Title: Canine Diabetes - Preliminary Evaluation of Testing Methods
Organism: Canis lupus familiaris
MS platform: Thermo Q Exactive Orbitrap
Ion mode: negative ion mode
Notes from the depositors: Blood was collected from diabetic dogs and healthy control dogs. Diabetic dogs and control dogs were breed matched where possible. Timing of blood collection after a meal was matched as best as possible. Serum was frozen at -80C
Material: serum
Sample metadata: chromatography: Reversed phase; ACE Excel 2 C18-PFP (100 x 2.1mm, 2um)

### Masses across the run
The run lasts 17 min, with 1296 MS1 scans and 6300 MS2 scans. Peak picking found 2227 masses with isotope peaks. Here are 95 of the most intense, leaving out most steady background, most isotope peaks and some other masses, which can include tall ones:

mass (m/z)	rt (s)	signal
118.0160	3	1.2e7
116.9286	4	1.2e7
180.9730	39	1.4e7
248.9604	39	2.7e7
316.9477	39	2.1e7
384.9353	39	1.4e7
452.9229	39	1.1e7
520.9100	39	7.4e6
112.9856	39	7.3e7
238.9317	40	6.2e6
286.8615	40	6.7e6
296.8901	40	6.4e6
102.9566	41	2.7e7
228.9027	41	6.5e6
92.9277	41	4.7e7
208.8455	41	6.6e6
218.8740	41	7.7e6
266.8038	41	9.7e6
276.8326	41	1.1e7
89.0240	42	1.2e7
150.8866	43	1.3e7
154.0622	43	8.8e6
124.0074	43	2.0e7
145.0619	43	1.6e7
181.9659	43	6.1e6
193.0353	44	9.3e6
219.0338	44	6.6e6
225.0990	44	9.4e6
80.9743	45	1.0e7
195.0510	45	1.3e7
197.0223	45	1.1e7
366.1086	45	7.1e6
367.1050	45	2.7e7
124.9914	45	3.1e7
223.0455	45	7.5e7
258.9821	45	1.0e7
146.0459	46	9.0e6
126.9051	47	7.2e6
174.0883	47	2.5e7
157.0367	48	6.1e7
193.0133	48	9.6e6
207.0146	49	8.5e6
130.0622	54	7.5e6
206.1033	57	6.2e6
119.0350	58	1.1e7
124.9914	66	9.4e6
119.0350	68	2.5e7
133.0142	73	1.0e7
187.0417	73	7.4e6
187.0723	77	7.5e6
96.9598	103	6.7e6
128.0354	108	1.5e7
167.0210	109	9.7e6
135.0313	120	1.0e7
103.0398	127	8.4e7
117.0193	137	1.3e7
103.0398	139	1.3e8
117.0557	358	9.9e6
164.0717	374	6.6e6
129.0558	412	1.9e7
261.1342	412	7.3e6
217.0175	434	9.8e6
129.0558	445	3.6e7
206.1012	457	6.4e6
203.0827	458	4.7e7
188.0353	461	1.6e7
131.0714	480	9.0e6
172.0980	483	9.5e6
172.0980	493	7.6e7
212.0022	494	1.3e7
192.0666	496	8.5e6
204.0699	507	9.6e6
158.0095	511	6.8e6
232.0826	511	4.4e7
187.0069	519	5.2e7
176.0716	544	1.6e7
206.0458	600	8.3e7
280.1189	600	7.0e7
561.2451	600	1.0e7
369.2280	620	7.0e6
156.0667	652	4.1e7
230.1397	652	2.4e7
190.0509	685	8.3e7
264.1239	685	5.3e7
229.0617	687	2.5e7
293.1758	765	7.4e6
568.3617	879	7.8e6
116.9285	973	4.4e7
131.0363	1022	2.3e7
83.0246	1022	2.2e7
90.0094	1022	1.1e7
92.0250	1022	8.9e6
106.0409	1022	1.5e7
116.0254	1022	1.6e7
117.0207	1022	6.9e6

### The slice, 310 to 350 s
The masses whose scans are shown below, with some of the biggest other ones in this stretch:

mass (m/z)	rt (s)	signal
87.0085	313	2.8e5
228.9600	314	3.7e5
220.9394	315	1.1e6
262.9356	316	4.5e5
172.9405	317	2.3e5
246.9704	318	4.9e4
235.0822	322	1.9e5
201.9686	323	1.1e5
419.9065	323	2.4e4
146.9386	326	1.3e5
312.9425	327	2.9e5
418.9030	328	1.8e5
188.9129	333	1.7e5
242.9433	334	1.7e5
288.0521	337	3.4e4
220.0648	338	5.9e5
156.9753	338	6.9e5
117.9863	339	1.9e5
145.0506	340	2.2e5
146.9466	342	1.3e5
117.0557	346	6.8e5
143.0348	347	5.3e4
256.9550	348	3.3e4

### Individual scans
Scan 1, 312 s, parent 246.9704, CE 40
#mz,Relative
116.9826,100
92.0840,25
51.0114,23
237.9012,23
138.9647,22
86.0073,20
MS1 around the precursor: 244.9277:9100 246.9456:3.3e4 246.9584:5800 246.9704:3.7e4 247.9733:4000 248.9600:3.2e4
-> Likely inorganic or metal-containing ion. A better scan would help confirm this. The spectrum may be mixed.

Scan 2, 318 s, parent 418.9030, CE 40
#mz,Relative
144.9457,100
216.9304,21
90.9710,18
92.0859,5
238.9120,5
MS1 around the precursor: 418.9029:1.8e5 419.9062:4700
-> Likely inorganic or metal-containing ion.

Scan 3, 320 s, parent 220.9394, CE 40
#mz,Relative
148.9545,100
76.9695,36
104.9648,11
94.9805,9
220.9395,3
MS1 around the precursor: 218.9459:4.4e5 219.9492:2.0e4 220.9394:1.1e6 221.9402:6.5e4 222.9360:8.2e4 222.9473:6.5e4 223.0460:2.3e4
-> Likely inorganic or metal-containing ion.

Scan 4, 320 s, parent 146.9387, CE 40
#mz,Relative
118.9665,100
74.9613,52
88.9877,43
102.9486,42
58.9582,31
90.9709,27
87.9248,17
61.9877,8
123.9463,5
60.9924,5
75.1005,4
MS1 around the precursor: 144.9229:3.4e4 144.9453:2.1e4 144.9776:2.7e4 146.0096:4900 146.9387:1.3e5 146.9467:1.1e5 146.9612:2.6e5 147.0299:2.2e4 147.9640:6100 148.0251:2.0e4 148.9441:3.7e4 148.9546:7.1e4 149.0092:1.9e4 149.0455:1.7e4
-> Likely inorganic or metal-containing ion. The spectrum may be mixed.

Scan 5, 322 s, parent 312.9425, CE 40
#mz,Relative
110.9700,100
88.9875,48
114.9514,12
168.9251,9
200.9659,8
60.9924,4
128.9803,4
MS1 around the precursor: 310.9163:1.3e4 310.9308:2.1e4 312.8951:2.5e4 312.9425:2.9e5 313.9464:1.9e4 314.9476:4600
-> Likely inorganic or metal-containing ion.

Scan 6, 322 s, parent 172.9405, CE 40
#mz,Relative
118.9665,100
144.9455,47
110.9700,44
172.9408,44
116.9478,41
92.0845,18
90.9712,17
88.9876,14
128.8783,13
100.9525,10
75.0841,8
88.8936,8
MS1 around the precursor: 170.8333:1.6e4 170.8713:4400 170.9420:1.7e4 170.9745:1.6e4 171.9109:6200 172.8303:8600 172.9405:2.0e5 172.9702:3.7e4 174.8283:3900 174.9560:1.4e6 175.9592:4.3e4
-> Likely inorganic or metal-containing ion.

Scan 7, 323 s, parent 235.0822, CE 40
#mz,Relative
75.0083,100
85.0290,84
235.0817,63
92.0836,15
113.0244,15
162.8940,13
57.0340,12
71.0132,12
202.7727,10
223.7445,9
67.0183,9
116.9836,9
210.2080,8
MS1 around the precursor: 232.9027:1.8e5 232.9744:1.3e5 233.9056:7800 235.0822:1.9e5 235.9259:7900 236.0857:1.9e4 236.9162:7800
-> Ion C9H15O7-, likely [M-H]- of C9H16O7; structure open. Class: Organooxygen compounds.
Annotated peaks:
- 235.0817 C9H15O7- (precursor)
- 116.9836 C3HO5- loss of C6H14O2
- 113.0244 C5H5O3- loss of C4H10O4
- 85.0290 C4H5O2- loss of C5H10O5
- 75.0083 C2H3O3- loss of C7H12O4
- 71.0132 C3H3O2- loss of C6H12O5
- 67.0183 C4H3O- loss of C5H12O6
- 57.0340 C3H5O- loss of C6H10O6

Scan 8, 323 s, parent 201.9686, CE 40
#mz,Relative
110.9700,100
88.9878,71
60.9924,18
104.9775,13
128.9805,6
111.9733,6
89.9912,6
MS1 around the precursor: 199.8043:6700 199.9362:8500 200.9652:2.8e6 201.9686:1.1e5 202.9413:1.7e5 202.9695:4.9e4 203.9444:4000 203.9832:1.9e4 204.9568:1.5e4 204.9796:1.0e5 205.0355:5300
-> Likely inorganic or metal-containing ion.

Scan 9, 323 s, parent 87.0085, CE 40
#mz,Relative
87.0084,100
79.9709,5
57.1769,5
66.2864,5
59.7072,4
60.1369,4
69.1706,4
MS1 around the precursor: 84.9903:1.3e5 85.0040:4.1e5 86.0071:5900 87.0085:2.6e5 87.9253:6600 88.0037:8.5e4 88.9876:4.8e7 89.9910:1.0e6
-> Ion formula probably C3H3O3-. This ion alone may not settle the call.

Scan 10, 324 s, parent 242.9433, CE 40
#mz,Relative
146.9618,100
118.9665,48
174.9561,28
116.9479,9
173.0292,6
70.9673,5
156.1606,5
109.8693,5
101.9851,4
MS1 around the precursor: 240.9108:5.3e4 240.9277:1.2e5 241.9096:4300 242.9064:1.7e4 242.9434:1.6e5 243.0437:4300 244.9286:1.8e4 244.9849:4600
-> Likely inorganic or metal-containing ion.

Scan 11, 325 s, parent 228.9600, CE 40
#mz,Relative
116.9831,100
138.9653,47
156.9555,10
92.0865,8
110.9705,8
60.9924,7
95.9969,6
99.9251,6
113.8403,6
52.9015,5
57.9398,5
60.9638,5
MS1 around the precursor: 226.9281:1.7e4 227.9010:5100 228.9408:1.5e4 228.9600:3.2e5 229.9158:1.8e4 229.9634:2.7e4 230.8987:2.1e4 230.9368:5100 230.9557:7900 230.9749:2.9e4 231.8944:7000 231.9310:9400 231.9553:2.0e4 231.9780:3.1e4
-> Likely inorganic or metal-containing ion.

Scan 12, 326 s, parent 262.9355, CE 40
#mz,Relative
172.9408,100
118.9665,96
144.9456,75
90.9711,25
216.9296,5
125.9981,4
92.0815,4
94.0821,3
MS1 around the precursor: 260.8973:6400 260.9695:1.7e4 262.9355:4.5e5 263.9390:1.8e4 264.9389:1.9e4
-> Likely inorganic or metal-containing ion.

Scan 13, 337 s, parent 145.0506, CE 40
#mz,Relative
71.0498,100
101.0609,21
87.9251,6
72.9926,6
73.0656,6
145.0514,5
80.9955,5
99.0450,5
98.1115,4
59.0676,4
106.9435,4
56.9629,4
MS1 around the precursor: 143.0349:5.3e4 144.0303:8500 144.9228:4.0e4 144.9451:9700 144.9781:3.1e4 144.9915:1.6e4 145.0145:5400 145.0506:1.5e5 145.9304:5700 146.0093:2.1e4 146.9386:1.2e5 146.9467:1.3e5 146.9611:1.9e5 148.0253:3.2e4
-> Composition C6H9O4-; not identified further.
Annotated peaks:
- 145.0514 C6H9O4- (precursor)
- 101.0609 C5H9O2- loss of CO2
- 99.0450 C5H7O2- loss of CH2O2
- 73.0656 C4H9O- loss of C2O3
- 72.9926 C2HO3- loss of C4H8O
- 71.0498 C4H7O- loss of C2H2O3

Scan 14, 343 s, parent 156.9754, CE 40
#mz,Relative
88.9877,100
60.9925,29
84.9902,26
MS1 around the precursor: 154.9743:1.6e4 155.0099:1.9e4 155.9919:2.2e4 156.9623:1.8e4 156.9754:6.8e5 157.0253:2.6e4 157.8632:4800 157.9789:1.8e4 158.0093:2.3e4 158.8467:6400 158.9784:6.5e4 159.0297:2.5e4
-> Reads as magnesium adduct ion (MgC5H2O3Na-).

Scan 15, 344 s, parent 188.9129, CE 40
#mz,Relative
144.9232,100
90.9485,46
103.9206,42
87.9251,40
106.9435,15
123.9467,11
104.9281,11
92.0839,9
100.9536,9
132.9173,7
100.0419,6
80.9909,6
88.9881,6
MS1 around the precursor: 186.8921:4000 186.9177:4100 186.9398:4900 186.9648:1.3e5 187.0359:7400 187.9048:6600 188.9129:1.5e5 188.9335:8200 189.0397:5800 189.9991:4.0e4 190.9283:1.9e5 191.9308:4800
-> Likely inorganic or metal-containing ion.

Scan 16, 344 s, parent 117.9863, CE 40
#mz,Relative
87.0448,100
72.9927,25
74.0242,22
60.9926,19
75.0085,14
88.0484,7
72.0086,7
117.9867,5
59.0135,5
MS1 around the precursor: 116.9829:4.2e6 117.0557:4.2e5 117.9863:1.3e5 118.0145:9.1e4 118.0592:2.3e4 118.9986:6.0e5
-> Composition C3HO5-; not identified further. What was isolated is the M+1 isotope of that ion.

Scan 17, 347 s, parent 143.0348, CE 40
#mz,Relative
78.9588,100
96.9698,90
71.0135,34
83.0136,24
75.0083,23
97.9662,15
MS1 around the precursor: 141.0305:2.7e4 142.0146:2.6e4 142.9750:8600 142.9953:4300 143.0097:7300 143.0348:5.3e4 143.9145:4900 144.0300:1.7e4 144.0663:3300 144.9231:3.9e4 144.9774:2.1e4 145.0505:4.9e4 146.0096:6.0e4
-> Composition C6H7O4-; not identified further. Some main peaks are unassigned, so the spectrum may be mixed.

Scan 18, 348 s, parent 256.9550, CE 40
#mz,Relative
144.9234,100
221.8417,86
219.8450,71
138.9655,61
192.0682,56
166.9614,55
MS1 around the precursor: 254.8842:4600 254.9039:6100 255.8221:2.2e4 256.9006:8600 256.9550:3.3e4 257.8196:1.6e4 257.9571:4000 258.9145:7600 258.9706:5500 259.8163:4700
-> Likely inorganic or metal-containing ion.

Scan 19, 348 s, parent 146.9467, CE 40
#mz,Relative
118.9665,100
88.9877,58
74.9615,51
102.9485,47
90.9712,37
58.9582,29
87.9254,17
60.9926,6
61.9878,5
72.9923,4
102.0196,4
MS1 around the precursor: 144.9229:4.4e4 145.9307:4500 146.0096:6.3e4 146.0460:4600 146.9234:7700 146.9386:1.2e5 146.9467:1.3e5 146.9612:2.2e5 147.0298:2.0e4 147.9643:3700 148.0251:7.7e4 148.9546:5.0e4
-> Likely inorganic or metal-containing ion. The spectrum may be mixed.

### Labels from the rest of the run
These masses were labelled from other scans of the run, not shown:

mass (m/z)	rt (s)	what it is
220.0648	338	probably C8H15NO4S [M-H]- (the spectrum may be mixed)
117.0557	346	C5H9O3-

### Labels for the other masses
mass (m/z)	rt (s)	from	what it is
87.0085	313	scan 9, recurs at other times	tentatively C3H3O3- (perhaps background, or a peak's tail)
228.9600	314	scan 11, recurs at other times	probably an inorganic or metal-containing ion (perhaps background, or a peak's tail)
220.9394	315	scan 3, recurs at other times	probably an inorganic or metal-containing ion (perhaps background, or a peak's tail)
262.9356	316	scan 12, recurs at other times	probably an inorganic or metal-containing ion (perhaps background, or a peak's tail)
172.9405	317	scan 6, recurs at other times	probably an inorganic or metal-containing ion (perhaps background, or a peak's tail)
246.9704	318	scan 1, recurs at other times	probably an inorganic or metal-containing ion (perhaps background, or a peak's tail)
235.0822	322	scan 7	probably C9H16O7 [M-H]-
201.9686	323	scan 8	probably an inorganic or metal-containing ion
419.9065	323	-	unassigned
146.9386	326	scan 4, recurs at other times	probably an inorganic or metal-containing ion (perhaps background, or a peak's tail)
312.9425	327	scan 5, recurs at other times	probably an inorganic or metal-containing ion (perhaps background, or a peak's tail)
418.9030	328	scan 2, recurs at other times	probably an inorganic or metal-containing ion (perhaps background, or a peak's tail)
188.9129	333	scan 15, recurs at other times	probably an inorganic or metal-containing ion (perhaps background, or a peak's tail)
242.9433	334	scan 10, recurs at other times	probably an inorganic or metal-containing ion (perhaps background, or a peak's tail)
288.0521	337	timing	probably [M-H+HCOONa]- of the molecule that gives 220.0648 (C8H15NO4S)
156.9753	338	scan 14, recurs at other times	probably a magnesium adduct ion (perhaps background, or a peak's tail)
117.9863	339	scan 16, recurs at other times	perhaps an isotope peak of C3HO5- (perhaps background, or a peak's tail)
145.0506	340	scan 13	C6H9O4-
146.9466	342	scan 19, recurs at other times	probably an inorganic or metal-containing ion (perhaps background, or a peak's tail)
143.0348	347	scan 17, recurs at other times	probably C6H7O4- (the spectrum may be mixed) (perhaps background, or a peak's tail)
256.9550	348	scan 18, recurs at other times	probably an inorganic or metal-containing ion (perhaps background, or a peak's tail)

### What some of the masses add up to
- At 338 s, 2 masses probably come from one molecule, C8H15NO4S: 220.0648 [M-H]- and 288.0521 [M-H+HCOONa]-.